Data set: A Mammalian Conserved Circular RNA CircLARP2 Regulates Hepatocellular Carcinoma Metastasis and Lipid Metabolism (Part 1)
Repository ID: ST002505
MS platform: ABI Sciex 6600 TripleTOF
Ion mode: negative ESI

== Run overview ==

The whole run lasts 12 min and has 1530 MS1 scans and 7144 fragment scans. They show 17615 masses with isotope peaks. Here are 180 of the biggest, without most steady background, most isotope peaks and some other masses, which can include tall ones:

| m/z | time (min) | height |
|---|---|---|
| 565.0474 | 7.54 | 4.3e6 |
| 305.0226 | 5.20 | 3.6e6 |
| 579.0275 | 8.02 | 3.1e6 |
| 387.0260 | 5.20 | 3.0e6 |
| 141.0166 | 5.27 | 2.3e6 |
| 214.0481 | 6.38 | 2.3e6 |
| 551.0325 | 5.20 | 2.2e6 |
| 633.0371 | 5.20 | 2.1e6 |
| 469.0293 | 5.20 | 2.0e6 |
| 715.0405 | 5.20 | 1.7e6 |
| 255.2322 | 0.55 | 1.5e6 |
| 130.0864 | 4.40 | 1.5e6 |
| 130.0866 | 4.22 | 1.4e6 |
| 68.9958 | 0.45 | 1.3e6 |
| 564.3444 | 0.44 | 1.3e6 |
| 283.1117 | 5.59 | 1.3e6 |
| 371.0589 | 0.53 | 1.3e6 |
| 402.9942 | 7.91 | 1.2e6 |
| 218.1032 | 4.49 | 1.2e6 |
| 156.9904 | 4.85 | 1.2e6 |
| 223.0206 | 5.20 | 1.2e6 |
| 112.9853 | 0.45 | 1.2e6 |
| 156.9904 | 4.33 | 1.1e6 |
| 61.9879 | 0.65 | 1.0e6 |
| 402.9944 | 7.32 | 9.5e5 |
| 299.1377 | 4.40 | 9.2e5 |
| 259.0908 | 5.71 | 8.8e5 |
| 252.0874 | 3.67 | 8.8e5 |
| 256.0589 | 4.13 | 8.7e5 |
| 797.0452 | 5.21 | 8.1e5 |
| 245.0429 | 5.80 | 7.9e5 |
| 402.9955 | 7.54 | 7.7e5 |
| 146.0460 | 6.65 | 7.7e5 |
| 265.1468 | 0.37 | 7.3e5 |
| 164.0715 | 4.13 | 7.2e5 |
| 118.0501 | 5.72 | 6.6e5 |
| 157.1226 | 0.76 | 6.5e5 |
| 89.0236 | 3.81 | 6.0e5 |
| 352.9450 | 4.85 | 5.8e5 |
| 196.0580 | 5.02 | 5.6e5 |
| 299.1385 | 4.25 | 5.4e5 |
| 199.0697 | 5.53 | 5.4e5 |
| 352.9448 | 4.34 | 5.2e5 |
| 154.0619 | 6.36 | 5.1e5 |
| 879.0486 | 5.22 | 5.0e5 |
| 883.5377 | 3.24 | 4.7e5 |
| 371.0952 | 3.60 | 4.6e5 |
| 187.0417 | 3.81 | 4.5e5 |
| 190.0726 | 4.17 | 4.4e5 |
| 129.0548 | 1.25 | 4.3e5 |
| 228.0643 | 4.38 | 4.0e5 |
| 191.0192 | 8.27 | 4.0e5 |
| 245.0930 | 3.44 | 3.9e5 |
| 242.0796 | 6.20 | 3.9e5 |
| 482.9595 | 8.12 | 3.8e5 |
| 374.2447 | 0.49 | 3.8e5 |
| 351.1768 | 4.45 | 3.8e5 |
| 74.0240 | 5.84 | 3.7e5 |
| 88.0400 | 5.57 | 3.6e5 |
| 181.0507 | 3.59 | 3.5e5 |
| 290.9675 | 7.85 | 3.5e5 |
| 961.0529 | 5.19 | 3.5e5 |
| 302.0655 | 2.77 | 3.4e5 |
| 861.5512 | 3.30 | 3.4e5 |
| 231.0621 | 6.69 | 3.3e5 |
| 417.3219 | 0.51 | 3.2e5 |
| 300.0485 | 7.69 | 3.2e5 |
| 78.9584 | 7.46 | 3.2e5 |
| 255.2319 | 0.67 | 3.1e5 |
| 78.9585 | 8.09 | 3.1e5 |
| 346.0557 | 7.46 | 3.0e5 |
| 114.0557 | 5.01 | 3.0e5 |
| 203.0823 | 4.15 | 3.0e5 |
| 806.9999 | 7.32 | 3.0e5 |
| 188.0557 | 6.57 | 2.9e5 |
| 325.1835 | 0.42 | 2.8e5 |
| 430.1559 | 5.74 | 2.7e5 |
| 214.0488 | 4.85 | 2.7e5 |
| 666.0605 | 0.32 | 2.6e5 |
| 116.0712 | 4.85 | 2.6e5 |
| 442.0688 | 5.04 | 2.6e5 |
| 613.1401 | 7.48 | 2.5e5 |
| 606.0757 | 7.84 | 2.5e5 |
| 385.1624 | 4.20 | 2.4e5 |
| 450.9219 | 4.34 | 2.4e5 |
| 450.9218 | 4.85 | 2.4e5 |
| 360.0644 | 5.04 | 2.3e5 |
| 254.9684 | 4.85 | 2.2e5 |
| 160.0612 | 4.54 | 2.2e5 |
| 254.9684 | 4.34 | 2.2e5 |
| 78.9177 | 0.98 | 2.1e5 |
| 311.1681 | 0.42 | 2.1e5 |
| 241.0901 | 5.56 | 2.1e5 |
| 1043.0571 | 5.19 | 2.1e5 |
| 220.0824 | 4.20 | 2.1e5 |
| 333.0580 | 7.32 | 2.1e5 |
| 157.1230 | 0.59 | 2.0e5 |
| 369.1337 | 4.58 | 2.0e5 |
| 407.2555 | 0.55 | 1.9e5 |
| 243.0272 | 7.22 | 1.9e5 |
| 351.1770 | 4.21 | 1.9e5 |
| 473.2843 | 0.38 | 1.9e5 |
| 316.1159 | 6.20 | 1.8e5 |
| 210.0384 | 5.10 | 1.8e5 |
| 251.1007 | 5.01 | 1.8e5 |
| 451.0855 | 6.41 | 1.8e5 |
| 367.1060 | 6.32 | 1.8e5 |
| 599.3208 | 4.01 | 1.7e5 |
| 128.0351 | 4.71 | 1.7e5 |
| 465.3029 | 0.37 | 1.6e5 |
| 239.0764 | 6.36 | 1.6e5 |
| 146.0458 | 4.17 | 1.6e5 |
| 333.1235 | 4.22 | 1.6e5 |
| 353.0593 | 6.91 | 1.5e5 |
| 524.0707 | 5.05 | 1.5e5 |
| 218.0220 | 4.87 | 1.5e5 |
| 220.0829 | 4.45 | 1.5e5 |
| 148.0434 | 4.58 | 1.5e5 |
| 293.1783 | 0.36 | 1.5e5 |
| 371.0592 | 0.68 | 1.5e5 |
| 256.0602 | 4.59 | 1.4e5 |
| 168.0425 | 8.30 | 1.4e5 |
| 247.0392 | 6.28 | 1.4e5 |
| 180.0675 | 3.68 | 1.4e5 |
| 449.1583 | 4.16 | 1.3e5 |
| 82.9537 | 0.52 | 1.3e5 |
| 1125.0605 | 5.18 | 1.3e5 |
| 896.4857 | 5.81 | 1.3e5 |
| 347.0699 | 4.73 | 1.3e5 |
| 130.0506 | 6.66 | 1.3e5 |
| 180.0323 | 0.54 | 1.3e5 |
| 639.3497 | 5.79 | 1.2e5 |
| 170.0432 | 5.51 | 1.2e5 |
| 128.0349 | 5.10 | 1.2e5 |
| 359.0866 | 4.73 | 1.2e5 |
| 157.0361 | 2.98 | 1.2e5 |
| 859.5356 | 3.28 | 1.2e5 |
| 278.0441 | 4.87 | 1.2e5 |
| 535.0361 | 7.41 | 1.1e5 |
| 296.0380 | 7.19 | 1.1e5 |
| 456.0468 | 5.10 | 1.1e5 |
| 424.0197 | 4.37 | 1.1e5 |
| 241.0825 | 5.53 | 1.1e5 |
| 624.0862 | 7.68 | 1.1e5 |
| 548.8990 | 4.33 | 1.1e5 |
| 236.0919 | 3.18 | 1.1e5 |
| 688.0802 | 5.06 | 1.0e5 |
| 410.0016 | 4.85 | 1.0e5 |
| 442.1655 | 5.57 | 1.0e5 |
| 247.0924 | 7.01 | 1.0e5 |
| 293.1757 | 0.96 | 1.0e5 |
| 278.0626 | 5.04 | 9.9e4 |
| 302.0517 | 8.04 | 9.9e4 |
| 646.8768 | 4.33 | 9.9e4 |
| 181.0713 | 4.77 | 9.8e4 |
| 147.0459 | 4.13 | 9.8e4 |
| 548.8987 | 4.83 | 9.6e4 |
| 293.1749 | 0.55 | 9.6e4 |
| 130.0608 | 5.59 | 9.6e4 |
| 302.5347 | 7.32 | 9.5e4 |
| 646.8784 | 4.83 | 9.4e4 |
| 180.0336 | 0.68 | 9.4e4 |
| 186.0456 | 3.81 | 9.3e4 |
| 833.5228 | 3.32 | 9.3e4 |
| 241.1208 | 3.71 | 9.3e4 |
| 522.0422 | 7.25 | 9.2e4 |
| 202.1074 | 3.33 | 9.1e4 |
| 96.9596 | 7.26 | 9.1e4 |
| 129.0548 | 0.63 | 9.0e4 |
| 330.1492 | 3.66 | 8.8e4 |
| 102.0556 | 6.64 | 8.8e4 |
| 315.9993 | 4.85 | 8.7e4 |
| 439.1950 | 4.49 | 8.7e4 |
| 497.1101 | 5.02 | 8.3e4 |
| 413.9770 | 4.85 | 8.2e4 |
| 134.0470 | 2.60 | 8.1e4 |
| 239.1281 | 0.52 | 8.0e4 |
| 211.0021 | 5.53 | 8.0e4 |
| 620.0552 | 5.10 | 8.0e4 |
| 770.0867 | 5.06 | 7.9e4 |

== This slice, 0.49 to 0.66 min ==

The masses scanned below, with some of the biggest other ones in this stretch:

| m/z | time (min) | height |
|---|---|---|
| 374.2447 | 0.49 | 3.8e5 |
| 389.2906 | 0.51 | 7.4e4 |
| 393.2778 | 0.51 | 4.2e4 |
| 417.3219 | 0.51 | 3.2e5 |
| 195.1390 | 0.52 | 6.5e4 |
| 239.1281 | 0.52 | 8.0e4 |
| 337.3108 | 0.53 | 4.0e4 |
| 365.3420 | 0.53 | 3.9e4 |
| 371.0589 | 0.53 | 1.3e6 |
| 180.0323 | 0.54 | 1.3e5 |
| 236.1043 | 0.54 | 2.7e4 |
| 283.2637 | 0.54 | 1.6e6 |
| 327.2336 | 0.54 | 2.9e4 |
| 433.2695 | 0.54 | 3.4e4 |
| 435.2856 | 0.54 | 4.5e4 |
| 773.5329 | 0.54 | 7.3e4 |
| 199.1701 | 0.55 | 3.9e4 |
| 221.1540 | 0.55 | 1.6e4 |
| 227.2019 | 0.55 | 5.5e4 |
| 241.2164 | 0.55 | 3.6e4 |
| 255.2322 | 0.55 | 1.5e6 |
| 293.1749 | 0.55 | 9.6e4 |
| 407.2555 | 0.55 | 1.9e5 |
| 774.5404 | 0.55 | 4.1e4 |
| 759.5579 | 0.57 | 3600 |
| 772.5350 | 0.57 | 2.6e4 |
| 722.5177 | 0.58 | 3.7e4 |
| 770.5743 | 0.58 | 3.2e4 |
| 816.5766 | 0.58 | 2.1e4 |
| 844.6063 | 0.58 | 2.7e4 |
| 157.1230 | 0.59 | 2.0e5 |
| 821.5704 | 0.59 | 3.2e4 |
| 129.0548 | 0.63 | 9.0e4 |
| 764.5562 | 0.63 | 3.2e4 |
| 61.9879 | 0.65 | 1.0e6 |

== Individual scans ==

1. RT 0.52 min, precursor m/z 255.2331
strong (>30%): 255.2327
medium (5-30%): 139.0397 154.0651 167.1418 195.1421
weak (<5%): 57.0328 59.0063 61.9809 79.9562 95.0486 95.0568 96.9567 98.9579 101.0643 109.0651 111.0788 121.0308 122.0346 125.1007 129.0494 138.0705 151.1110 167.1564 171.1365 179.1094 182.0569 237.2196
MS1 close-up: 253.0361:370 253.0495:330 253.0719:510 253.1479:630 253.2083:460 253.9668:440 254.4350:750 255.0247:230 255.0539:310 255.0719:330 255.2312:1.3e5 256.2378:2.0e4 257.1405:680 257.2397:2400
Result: Ion formula C16H31O2-; adduct and structure open. A better scan would help confirm this.

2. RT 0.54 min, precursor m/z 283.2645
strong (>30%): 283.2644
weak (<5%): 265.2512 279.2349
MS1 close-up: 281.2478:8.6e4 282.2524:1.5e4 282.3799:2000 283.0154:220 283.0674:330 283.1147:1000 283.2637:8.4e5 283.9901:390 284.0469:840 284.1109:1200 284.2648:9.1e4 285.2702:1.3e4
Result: Ion formula C18H35O2-; adduct and structure open. A better scan would help confirm this.

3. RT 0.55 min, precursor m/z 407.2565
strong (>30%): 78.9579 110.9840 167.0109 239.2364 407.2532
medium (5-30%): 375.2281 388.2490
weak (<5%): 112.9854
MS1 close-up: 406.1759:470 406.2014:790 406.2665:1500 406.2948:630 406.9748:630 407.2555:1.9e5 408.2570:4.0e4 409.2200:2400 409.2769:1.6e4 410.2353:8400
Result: Ion formula C20H40O6P-; adduct and structure open.
Assigned peaks:
- 78.9579 O3P-
- 110.9840 CH4O4P-
- 167.0109 C4H8O5P-
- 239.2364 C16H31O-
- 375.2281 C19H36O5P- (loss of CH4O)
- 407.2532 precursor

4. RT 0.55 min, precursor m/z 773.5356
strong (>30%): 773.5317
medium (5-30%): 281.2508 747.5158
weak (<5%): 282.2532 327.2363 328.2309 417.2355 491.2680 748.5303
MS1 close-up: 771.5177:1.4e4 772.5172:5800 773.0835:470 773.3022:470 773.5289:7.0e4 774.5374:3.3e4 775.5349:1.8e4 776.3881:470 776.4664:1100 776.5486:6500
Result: Ion C42H78O10P-, likely [M-H]- of C42H79O10P; structure open.
Assigned peaks:
- 747.5158 C40H76O10P- (loss of C2H2)
- 773.5317 precursor

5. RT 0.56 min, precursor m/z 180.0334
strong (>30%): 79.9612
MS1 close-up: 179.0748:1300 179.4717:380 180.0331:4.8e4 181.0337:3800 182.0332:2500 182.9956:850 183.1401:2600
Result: Ion formula C5H10NO4S-; adduct and structure open. A better scan would help confirm this. Much of the strong signal is not assigned to this ion.

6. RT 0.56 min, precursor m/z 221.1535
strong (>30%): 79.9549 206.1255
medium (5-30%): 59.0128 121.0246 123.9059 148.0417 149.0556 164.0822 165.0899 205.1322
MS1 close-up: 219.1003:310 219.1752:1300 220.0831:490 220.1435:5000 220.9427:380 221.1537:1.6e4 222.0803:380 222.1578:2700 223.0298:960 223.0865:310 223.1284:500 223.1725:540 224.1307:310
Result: Neutral losses: C4H8 to 165.0899. Low-mass fragments fit 59.0128 C2H3O2-. No formula scored well. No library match.

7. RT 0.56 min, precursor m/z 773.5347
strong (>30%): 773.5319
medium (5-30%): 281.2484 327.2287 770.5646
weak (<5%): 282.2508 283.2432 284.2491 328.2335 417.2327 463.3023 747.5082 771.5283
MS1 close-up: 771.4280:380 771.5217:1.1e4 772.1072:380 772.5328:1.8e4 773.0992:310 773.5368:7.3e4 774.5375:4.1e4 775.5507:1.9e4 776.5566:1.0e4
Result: Ion C42H78O10P-, likely [M-H]- of C42H79O10P; structure open.
Assigned peaks:
- 281.2484 C18H33O2-
- 283.2432 C21H31-
- 327.2287 C15H36O5P-

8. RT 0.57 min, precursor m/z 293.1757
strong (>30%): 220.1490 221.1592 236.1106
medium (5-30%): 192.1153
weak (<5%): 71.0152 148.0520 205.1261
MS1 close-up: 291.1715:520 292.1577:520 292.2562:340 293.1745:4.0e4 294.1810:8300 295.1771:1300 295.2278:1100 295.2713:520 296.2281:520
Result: Ion formula C17H25O4-; adduct and structure open. A better scan would help confirm this. Much of the strong signal is not assigned to this ion.

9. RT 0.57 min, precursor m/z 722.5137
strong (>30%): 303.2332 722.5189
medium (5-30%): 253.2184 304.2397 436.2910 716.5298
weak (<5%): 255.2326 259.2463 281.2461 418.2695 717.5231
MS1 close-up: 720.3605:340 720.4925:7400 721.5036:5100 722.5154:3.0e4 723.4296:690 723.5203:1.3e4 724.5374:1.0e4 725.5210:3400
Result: Ion C41H73NO7P-, likely [M-H]- of C41H74NO7P; structure open. Class: Glycerophospholipids.
Assigned peaks:
- 253.2184 C16H29O2-
- 255.2326 C16H31O2-
- 303.2332 C20H31O2-
- 722.5189 precursor

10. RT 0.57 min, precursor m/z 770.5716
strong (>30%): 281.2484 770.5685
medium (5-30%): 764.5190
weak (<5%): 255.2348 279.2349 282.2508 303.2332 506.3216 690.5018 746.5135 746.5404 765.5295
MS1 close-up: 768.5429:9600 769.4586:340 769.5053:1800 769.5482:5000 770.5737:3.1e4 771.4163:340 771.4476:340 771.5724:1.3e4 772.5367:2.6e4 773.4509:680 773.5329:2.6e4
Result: Ion C43H81NO8P-, likely [M-H]- of C43H82NO8P; structure open. Class: Glycerophospholipids.
Assigned peaks:
- 281.2484 C18H33O2-
- 303.2332 C20H31O2-
- 506.3216 C25H49NO7P-
- 770.5685 precursor

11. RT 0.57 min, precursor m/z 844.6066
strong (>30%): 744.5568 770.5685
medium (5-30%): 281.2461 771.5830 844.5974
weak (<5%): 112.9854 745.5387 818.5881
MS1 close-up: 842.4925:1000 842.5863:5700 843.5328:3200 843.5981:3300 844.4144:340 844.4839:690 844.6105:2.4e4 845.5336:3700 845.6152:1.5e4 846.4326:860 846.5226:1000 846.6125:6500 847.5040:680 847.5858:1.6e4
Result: Ion formula C46H87NO10P-; adduct and structure open.
Assigned peaks:
- 770.5685 C43H81NO8P- (loss of C3H6O2)
- 844.5974 precursor

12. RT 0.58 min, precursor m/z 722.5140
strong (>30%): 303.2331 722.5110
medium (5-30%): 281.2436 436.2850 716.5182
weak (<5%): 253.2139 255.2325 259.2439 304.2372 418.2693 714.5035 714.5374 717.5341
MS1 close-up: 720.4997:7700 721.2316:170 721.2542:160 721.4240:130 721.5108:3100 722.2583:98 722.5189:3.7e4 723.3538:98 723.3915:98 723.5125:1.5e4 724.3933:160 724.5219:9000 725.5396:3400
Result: Ion C41H73NO7P-, likely [M-H]- of C41H74NO7P; structure open. Class: Glycerophospholipids.
Assigned peaks:
- 255.2325 C16H31O2-
- 303.2331 C20H31O2-
- 436.2850 C21H43NO6P-
- 722.5110 precursor

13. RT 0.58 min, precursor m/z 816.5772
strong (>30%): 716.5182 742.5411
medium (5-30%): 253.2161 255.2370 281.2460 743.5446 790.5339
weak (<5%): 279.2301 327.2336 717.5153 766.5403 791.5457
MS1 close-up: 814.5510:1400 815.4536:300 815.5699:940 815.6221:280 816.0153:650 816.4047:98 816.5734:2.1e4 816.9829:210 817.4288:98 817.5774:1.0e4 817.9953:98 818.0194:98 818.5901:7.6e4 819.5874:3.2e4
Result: Appears at about the same time as scan 10, and the two masses fit one molecule, C43H82NO8P, as [M-H]- there and [M+HCOO]- here. That would make the ion C44H83NO10P-.
Assigned peaks:
- 253.2161 C16H29O2-
- 327.2336 C22H31O2-
- 716.5182 C39H75NO8P-

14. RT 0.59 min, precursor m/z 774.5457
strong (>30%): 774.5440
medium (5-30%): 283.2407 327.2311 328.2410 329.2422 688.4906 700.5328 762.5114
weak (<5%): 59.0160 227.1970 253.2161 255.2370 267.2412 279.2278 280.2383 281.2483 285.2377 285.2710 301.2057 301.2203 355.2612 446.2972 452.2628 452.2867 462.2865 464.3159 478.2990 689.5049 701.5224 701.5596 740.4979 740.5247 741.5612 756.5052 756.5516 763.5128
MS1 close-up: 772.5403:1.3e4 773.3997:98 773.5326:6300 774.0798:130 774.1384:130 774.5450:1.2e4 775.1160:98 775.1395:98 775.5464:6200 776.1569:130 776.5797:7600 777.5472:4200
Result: Ion formula probably C45H77NO7P-.

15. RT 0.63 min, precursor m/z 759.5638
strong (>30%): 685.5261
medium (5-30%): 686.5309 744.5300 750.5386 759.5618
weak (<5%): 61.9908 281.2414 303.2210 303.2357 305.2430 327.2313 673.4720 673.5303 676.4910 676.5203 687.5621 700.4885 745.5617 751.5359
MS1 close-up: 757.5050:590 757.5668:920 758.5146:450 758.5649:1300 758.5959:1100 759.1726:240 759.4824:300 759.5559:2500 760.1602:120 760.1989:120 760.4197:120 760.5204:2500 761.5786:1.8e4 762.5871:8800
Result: Likely the lipid SM 34:2;O2 (C39H77N2O6P, [M+CH3COO]-). A better scan would help confirm this.
Assigned peaks:
- 673.5303 C37H74N2O6P- (loss of C4H6O2)
- 685.5261 C38H74N2O6P- (loss of C3H6O2)
- 759.5618 precursor

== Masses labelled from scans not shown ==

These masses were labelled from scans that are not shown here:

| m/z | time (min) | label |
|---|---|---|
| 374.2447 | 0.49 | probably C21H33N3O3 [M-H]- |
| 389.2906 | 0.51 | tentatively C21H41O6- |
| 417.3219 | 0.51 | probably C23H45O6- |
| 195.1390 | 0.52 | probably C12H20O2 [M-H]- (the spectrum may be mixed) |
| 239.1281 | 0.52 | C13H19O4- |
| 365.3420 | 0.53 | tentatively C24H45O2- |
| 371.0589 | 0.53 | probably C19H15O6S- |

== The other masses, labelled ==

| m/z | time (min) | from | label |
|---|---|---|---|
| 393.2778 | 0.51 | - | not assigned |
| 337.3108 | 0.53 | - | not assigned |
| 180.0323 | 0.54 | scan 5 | probably C5H10NO4S- (the spectrum may be mixed) |
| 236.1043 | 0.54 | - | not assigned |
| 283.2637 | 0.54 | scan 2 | probably C18H35O2- |
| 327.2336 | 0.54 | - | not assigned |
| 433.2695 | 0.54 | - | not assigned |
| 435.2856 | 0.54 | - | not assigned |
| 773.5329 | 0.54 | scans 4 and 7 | probably C42H79O10P [M-H]- |
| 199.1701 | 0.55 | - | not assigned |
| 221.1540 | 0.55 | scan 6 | not assigned |
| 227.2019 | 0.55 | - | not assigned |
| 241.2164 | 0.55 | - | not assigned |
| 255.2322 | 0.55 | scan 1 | probably C16H31O2- |
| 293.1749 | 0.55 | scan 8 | probably C17H25O4- (the spectrum may be mixed) |
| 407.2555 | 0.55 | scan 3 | C20H40O6P- |
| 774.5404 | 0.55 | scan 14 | tentatively C45H77NO7P- |
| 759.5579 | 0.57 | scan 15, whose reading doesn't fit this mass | not assigned |
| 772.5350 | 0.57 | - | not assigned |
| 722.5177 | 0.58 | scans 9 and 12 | probably C41H74NO7P [M-H]- |
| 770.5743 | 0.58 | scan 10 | probably C43H82NO8P [M-H]- |
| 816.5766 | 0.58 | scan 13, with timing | probably [M+HCOO]- of the molecule that gives 770.5743 (C43H82NO8P) |
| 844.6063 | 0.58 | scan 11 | C46H87NO10P- |
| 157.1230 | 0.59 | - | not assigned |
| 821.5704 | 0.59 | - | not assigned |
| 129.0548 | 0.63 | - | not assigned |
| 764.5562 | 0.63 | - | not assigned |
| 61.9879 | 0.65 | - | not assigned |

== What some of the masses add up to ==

- At 0.58 min, 2 masses probably come from one molecule, C43H82NO8P: 770.5743 [M-H]- and 816.5766 [M+HCOO]-.